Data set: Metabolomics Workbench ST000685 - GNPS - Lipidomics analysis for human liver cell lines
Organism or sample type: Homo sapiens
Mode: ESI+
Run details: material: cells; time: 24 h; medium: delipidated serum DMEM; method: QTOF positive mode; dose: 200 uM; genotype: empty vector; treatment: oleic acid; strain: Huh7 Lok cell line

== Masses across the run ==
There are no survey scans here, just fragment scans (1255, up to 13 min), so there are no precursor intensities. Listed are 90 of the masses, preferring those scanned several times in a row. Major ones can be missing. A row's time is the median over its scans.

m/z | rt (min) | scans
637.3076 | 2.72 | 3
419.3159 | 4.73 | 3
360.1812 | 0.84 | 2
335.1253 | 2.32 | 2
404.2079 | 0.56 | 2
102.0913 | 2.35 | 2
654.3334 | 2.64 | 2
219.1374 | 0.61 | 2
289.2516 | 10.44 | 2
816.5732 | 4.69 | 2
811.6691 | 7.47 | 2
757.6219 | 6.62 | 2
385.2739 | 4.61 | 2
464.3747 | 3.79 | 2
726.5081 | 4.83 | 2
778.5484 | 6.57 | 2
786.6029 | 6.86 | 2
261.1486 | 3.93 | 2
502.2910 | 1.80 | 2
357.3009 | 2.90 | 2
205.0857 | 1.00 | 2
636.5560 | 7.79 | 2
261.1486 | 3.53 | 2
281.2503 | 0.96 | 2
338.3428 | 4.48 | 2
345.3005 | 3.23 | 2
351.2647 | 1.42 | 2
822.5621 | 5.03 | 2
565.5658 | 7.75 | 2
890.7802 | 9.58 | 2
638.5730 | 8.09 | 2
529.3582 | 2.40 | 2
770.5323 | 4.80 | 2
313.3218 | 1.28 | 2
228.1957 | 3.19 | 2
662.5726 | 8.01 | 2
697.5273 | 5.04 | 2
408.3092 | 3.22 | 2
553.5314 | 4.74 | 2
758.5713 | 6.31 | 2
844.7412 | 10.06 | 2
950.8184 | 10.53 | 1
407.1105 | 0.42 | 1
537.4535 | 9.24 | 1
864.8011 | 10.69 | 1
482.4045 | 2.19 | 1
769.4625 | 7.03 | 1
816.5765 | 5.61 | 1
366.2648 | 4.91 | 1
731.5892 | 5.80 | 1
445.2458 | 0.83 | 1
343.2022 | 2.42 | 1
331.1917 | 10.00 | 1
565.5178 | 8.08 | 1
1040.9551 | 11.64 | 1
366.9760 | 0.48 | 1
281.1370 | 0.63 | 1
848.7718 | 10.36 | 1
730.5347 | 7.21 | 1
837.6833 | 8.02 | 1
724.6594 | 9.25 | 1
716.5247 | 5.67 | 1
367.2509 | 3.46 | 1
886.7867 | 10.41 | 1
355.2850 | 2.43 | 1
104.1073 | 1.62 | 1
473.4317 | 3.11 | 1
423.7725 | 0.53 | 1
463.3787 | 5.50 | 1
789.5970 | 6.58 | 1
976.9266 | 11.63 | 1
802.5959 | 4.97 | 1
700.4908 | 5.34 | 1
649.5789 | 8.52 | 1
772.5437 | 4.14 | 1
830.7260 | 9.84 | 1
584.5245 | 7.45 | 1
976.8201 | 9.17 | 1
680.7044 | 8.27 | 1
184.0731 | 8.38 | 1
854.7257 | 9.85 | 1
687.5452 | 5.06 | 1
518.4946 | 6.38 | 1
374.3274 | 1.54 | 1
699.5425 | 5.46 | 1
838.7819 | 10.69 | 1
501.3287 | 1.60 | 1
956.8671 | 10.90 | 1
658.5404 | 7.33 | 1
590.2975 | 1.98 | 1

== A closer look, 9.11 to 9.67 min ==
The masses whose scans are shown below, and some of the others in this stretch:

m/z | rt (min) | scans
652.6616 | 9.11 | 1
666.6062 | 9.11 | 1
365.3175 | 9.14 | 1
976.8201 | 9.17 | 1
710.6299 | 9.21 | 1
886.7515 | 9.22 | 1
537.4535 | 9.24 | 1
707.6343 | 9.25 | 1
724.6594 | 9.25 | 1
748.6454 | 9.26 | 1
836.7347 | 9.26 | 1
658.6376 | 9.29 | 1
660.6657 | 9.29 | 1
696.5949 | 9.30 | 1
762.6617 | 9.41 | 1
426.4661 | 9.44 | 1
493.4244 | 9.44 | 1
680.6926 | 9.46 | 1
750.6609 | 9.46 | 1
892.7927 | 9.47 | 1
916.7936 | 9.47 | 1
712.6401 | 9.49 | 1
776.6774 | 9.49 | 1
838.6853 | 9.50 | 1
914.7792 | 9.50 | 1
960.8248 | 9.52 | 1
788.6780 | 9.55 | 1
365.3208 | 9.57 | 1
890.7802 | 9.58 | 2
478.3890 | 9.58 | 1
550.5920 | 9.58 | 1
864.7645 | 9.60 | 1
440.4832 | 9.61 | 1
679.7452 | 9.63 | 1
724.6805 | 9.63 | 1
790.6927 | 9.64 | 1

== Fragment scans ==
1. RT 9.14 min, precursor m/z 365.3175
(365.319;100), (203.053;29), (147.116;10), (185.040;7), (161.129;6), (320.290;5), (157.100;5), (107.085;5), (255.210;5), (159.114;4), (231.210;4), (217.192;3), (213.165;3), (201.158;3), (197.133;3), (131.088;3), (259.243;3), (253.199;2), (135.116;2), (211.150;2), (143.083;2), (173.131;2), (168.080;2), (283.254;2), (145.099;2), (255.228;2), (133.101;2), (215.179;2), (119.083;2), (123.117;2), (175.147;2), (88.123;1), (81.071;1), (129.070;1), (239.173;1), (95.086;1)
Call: Small ions: 147.116 C11H15+, 133.101 C10H13+, 123.117 C9H15+, 107.085 C8H11+. No formula scored well. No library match.

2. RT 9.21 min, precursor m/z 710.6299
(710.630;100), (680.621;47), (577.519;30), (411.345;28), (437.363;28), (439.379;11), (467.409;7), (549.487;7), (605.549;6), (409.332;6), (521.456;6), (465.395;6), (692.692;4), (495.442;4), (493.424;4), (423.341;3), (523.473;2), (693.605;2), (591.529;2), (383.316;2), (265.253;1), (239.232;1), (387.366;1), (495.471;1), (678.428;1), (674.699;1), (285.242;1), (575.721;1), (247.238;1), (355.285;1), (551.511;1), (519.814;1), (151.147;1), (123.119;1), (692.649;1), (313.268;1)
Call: Composition C43H84NO6+; not identified further. Estimated probability 1.00. Likely class: Glycerolipids.
Peak assignments: m/z 710.630 precursor | m/z 693.605 C43H81O6+ (loss of NH3) | m/z 680.621 C42H82NO5+ (loss of CH2O) | m/z 605.549 C39H73O4+ (loss of C4H11NO2) | m/z 577.519 C37H69O4+ (loss of C6H15NO2) | m/z 549.487 C35H65O4+ (loss of C8H19NO2) | m/z 523.473 C33H63O4+ (loss of C10H21NO2) | m/z 521.456 C33H61O4+ (loss of C10H23NO2) | m/z 495.442 C31H59O4+ | m/z 493.424 C31H57O4+ | m/z 467.409 C29H55O4+ | m/z 465.395 C29H53O4+ | m/z 439.379 C27H51O4+ | m/z 437.363 C27H49O4+ | m/z 411.345 C25H47O4+ | m/z 409.332 C25H45O4+

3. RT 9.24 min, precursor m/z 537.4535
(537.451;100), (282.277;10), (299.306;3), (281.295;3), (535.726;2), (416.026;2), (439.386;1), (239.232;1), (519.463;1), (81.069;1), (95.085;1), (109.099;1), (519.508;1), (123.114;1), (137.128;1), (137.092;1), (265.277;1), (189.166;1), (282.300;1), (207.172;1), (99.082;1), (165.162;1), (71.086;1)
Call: Small ions: 95.085 C7H11+, 81.069 C6H9+, 71.086 C5H11+. No formula scored well. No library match.

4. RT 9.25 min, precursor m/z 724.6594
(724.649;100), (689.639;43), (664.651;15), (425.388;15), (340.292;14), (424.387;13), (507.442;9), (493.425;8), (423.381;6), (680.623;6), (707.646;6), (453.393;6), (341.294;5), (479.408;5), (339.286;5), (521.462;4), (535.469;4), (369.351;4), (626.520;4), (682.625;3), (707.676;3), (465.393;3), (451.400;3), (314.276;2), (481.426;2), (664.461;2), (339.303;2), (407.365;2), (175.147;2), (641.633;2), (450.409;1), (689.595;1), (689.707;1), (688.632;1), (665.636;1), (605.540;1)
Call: Best ion formula, uncertain: C48H86NO3+.

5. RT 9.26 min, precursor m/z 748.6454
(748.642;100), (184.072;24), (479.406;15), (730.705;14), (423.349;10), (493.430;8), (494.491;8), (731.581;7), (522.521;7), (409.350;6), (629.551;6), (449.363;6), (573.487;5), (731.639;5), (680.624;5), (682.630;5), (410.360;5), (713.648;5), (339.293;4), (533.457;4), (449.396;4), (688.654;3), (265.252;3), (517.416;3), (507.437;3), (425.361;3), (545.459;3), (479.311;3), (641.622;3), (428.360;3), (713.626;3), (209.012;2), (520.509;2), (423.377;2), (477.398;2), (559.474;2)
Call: The ion is best explained as C46H86NO6+.
Peak assignments: m/z 748.642 precursor | m/z 731.639 C46H85NO5+• | m/z 713.626 C46H83NO4+• | m/z 682.630 C42H84NO5+ (loss of C4H2O) | m/z 641.622 C44H81O2+ (loss of C2H5NO4) | m/z 629.551 C41H73O4+ (loss of C5H13NO2) | m/z 573.487 C37H65O4+ (loss of C9H21NO2) | m/z 559.474 C36H63O4+ (loss of C10H23NO2) | m/z 545.459 C35H61O4+ | m/z 533.457 C34H61O4+ | m/z 522.521 C34H68NO2+ | m/z 520.509 C34H66NO2+ | m/z 507.437 C32H59O4+ | m/z 494.491 C32H64NO2+ | m/z 479.406 C30H55O4+ | m/z 449.396 C29H53O3+ | m/z 449.363 C28H49O4+ | m/z 425.361 C26H49O4+ | m/z 423.349 C26H47O4+ | m/z 410.360 C25H48NO3+ | m/z 339.293 C24H37N+• | m/z 265.252 C18H33O+

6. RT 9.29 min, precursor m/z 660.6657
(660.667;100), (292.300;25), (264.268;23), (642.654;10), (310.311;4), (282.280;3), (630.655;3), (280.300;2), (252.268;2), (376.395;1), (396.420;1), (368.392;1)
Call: ceramide; Cer 44:1;O2; C44H87NO3; [M+H-H2O]+.
Peak assignments: m/z 660.667 precursor | m/z 642.654 C44H84NO+ (loss of H2O) | m/z 630.655 C43H84NO+ (loss of CH2O) | m/z 376.395 C26H50N+ | m/z 310.311 C20H40NO+ | m/z 292.300 C20H38N+ | m/z 282.280 C18H36NO+ | m/z 280.300 C19H38N+ | m/z 264.268 C18H34N+ | m/z 252.268 C17H34N+

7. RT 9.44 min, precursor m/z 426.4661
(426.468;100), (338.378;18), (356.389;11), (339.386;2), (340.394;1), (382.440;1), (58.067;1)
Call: Composition C28H60NO+; not identified further. Estimated probability 0.98. Likely class: Organonitrogen compounds.
Peak assignments: m/z 426.468 precursor | m/z 382.440 C26H56N+ (loss of C2H4O) | m/z 356.389 C23H50NO+ (loss of C5H10) | m/z 340.394 C23H50N+ (loss of C5H10O) | m/z 338.378 C23H48N+ (loss of C5H12O)

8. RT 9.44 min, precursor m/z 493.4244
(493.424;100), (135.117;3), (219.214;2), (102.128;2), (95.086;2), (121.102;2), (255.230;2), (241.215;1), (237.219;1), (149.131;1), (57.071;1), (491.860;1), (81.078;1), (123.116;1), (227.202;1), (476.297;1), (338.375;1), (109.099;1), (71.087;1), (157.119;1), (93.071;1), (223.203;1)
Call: Best ion formula, uncertain: C31H57O4+. Estimated probability 0.56.
Peak assignments: m/z 493.424 precursor | m/z 255.230 C16H31O2+ | m/z 241.215 C15H29O2+ | m/z 237.219 C16H29O+ | m/z 135.117 C10H15+ | m/z 123.116 C9H15+ | m/z 121.102 C9H13+ | m/z 95.086 C7H11+ | m/z 93.071 C7H9+ | m/z 57.071 C4H9+

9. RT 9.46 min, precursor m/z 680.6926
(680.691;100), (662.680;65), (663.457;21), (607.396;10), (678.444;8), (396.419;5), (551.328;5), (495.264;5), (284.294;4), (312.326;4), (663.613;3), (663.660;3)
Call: C44H90NO3+; most likely C44H89NO3 as [M+H]+. No structure assigned. Estimated probability 0.90. Likely class: Sphingolipids.
Peak assignments: m/z 680.691 precursor | m/z 663.660 C44H87O3+ (loss of NH3) | m/z 662.680 C44H88NO2+ (loss of H2O) | m/z 396.419 C26H54NO+ | m/z 312.326 C20H42NO+ | m/z 284.294 C18H38NO+

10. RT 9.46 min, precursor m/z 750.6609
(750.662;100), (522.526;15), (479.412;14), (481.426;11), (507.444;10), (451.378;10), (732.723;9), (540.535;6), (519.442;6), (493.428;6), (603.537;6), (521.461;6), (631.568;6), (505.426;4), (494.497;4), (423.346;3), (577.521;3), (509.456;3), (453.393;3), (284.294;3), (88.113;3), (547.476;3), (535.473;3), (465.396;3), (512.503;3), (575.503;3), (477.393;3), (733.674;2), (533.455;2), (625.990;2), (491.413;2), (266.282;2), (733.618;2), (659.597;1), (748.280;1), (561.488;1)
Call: Composition C46H88NO6+; not identified further. Estimated probability 0.99. Likely class: Glycerolipids.
Peak assignments: m/z 750.662 precursor | m/z 659.597 C43H79O4+ (loss of C3H9NO2) | m/z 603.537 C39H71O4+ (loss of C7H17NO2) | m/z 577.521 C37H69O4+ (loss of C9H19NO2) | m/z 575.503 C37H67O4+ (loss of C9H21NO2) | m/z 561.488 C36H65O4+ (loss of C10H23NO2) | m/z 540.535 C34H70NO3+ | m/z 535.473 C34H63O4+ | m/z 533.455 C34H61O4+ | m/z 522.526 C34H68NO2+ | m/z 519.442 C33H59O4+ | m/z 512.503 C32H66NO3+ | m/z 509.456 C32H61O4+ | m/z 507.444 C32H59O4+ | m/z 505.426 C32H57O4+ | m/z 493.428 C31H57O4+ | m/z 481.426 C30H57O4+ | m/z 479.412 C30H55O4+ | m/z 477.393 C30H53O4+ | m/z 465.396 C29H53O4+ | m/z 453.393 C28H53O4+ | m/z 451.378 C28H51O4+ | m/z 423.346 C26H47O4+ | m/z 284.294 C18H38NO+ | m/z 266.282 C18H36N+

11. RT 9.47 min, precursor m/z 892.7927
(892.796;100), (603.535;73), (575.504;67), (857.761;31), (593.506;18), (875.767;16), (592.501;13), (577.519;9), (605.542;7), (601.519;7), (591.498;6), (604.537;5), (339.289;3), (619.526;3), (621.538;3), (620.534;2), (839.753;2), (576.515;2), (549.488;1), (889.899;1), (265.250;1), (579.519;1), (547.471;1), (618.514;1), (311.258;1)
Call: C55H106NO7+; most likely C55H102O7 as [M+NH4]+. No structure assigned. Estimated probability 0.96. Likely class: Glycerolipids.
Peak assignments: m/z 892.796 precursor | m/z 875.767 C55H103O7+ (loss of NH3) | m/z 857.761 C55H101O6+ (loss of H2O + NH3) | m/z 603.535 C39H71O4+ | m/z 592.501 C37H68O5+• | m/z 591.498 C37H67O5+ | m/z 577.519 C37H69O4+ | m/z 575.504 C37H67O4+ | m/z 339.289 C21H39O3+

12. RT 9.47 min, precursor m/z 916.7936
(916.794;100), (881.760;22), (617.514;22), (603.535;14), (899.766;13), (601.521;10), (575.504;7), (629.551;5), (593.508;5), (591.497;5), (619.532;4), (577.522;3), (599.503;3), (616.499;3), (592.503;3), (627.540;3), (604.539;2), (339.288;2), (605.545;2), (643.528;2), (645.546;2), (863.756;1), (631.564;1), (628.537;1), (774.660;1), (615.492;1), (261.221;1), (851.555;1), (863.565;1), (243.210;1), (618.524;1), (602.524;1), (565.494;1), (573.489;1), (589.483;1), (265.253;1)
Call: C57H106NO7+; most likely C57H102O7 as [M+NH4]+. No structure assigned. Estimated probability 0.97. Likely class: Glycerolipids.
Peak assignments: m/z 916.794 precursor | m/z 899.766 C57H103O7+ (loss of NH3) | m/z 881.760 C57H101O6+ (loss of H2O + NH3) | m/z 774.660 C48H88NO6+ (loss of C9H18O) | m/z 645.546 C41H73O5+ | m/z 643.528 C41H71O5+ | m/z 631.564 C41H75O4+ | m/z 629.551 C41H73O4+ | m/z 619.532 C39H71O5+ | m/z 617.514 C39H69O5+ | m/z 605.545 C39H73O4+ | m/z 603.535 C39H71O4+ | m/z 601.521 C39H69O4+ | m/z 599.503 C39H67O4+ | m/z 592.503 C37H68O5+• | m/z 591.497 C37H67O5+ | m/z 577.522 C37H69O4+ | m/z 575.504 C37H67O4+ | m/z 339.288 C21H39O3+ | m/z 261.221 C18H29O+

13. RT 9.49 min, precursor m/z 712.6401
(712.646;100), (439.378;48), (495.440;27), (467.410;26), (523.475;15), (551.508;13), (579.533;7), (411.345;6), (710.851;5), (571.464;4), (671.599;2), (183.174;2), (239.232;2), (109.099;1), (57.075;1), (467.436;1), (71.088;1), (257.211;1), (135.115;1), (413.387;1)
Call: Best ion formula, uncertain: C43H86NO6+.
Peak assignments: m/z 712.646 precursor | m/z 579.533 C37H71O4+ (loss of C6H15NO2) | m/z 495.440 C31H59O4+ | m/z 467.410 C29H55O4+ | m/z 439.378 C27H51O4+ | m/z 411.345 C25H47O4+

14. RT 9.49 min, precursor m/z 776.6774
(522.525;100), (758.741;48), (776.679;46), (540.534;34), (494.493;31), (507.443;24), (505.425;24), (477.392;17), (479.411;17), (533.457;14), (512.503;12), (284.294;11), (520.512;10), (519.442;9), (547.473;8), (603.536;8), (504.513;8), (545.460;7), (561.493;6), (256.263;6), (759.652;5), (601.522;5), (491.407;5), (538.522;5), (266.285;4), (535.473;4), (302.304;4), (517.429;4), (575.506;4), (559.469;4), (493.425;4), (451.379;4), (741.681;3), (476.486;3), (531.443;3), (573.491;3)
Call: Composition C48H90NO6+; not identified further. Estimated probability 0.97. Likely class: Glycerolipids.
Peak assignments: m/z 776.679 precursor | m/z 759.652 C48H87O6+ (loss of NH3) | m/z 603.536 C39H71O4+ (loss of C9H19NO2) | m/z 575.506 C37H67O4+ | m/z 559.469 C36H63O4+ | m/z 547.473 C35H63O4+ | m/z 540.534 C34H70NO3+ | m/z 538.522 C34H68NO3+ | m/z 535.473 C34H63O4+ | m/z 533.457 C34H61O4+ | m/z 522.525 C34H68NO2+ | m/z 520.512 C34H66NO2+ | m/z 519.442 C33H59O4+ | m/z 512.503 C32H66NO3+ | m/z 507.443 C32H59O4+ | m/z 505.425 C32H57O4+ | m/z 504.513 C34H66NO+ | m/z 494.493 C32H64NO2+ | m/z 491.407 C31H55O4+ | m/z 479.411 C30H55O4+ | m/z 477.392 C30H53O4+ | m/z 302.304 C18H40NO2+ | m/z 284.294 C18H38NO+ | m/z 266.285 C18H36N+ | m/z 256.263 C16H34NO+

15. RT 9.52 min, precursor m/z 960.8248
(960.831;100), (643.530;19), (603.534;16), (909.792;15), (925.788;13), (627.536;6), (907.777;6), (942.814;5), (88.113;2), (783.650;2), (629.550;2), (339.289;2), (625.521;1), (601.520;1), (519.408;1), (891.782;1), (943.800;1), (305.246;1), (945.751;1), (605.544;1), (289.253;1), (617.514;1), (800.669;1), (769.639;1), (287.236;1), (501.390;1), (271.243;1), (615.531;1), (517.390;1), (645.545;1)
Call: Precursor loses H2O to 942.814, H2O + NH3 to 925.788. Small ions: 88.113 C5H14N+. No formula scored well. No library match.

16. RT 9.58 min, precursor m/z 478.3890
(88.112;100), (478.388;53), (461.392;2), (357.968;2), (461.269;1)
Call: Best ion formula, uncertain: C29H52NO4+. Estimated probability 0.84. Likely class: Steroids and steroid derivatives.
Peak assignments: m/z 478.388 precursor | m/z 88.112 C5H14N+

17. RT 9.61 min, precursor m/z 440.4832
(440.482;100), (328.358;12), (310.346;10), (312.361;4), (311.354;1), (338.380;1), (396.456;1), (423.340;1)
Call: Composition C29H62NO+; not identified further. Estimated probability 1.00.
Peak assignments: m/z 440.482 precursor | m/z 396.456 C27H58N+ (loss of C2H4O) | m/z 328.358 C21H46NO+ (loss of C8H16) | m/z 312.361 C21H46N+ (loss of C8H16O) | m/z 310.346 C21H44N+ (loss of C8H18O)

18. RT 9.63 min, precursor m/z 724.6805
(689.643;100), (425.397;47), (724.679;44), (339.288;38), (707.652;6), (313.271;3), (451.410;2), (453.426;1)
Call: [M+NH4]+ of DG 18:1_24:0, C45H86O5 (rule-based lipid annotation).
Peak assignments: m/z 724.679 precursor | m/z 707.652 C45H87O5+ (loss of NH3) | m/z 689.643 C45H85O4+ (loss of H2O + NH3) | m/z 425.397 C27H53O3+ | m/z 339.288 C21H39O3+

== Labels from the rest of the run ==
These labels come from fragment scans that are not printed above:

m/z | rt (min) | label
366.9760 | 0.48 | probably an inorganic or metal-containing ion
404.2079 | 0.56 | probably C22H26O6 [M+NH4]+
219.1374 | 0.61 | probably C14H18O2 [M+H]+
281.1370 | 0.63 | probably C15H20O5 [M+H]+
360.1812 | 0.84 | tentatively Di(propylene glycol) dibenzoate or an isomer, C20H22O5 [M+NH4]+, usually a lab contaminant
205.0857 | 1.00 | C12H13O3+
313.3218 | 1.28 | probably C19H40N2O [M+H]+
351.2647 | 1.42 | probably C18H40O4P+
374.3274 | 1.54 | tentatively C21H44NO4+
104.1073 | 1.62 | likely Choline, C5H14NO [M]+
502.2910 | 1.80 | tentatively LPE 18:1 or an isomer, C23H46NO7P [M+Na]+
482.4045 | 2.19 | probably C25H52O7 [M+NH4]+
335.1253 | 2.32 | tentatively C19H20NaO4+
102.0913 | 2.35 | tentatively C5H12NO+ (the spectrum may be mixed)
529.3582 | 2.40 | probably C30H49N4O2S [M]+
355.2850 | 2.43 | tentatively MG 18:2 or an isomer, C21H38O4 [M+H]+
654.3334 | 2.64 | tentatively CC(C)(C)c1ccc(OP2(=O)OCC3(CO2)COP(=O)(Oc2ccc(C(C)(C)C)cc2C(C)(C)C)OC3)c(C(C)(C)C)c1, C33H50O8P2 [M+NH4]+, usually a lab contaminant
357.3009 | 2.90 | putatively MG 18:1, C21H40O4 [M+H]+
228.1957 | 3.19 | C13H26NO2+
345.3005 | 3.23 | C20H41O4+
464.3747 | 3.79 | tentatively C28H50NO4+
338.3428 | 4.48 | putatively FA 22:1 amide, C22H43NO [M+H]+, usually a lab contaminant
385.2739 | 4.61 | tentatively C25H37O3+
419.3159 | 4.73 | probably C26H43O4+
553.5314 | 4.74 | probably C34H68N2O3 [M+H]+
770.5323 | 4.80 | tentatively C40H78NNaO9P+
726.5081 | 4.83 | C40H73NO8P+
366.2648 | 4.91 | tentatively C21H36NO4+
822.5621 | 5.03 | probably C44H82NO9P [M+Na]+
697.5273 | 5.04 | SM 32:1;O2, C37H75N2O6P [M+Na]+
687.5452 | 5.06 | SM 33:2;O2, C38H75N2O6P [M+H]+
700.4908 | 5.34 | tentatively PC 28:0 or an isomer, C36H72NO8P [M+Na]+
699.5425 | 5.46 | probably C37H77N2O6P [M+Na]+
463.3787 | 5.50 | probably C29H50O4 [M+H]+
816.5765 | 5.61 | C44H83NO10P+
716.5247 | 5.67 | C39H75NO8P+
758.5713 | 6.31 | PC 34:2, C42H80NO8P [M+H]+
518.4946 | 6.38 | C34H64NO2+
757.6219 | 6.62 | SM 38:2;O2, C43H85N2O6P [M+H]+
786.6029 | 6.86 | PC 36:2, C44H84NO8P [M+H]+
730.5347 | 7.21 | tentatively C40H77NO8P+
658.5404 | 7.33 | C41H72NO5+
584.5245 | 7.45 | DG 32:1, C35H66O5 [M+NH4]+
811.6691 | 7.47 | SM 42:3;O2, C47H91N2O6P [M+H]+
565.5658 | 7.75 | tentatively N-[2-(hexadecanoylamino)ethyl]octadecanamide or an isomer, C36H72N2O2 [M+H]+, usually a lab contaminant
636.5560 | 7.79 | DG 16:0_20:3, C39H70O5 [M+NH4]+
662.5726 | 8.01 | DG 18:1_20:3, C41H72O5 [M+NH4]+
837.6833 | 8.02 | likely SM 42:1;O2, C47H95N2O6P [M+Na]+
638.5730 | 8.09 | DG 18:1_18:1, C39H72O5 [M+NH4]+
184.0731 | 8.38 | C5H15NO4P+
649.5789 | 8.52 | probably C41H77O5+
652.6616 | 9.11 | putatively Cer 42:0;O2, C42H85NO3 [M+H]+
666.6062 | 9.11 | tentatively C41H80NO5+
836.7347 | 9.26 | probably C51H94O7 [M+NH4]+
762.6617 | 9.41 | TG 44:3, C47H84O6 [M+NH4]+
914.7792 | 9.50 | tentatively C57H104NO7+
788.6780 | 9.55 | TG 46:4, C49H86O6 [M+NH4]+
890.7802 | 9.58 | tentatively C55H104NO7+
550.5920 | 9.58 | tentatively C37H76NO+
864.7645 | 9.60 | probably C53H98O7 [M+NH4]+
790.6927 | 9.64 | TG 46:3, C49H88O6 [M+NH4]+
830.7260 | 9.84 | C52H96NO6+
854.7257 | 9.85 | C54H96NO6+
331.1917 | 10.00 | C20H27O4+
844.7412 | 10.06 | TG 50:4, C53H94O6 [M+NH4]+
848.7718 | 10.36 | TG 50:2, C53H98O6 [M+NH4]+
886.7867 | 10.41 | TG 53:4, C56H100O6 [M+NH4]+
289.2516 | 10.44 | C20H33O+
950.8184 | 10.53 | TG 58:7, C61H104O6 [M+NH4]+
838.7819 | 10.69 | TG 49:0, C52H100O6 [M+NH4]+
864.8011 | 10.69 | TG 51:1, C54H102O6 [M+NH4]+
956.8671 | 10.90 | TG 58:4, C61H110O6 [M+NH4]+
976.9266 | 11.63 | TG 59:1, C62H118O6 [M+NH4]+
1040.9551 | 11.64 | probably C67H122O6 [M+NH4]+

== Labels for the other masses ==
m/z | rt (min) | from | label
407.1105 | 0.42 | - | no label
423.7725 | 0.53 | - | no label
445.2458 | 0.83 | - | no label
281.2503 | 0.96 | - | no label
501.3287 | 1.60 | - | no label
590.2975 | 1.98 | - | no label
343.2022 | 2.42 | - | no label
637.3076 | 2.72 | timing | probably [M+H]+ of the molecule that gives 654.3334 (C33H50O8P2), usually a lab contaminant
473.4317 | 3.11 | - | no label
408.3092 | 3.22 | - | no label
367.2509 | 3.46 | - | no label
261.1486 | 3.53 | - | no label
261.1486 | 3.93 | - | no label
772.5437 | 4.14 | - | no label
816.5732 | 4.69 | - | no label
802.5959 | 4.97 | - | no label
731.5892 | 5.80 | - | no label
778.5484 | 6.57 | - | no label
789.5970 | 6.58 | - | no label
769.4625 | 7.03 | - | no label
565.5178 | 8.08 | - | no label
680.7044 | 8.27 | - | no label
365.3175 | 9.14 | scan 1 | no label
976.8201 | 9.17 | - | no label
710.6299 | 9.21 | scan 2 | C43H84NO6+
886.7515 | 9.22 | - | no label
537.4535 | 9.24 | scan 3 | no label
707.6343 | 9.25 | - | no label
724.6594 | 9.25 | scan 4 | tentatively C48H86NO3+
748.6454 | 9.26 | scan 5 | C46H86NO6+
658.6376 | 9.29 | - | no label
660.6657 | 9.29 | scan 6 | Cer 44:1;O2, C44H87NO3 [M+H-H2O]+
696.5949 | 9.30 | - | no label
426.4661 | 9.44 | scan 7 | C28H60NO+
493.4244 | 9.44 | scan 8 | tentatively C31H57O4+
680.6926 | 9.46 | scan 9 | probably C44H89NO3 [M+H]+
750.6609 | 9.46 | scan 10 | C46H88NO6+
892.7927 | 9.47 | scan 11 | probably C55H102O7 [M+NH4]+
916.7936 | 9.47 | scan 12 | probably C57H102O7 [M+NH4]+
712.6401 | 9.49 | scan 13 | tentatively C43H86NO6+
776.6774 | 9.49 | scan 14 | C48H90NO6+
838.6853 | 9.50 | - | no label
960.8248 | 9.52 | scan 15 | no label
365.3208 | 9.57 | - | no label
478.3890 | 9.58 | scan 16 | tentatively C29H52NO4+
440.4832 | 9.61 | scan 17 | C29H62NO+
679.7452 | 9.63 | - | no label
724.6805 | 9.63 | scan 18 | DG 18:1_24:0, C45H86O5 [M+NH4]+

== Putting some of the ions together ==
- At 2.64 min, 2 masses probably come from one molecule, tentatively CC(C)(C)c1ccc(OP2(=O)OCC3(CO2)COP(=O)(Oc2ccc(C(C)(C)C)cc2C(C)(C)C)OC3)c(C(C)(C)C)c1 (C33H50O8P2), usually a lab contaminant: 654.3334 [M+NH4]+ and 637.3076 [M+H]+.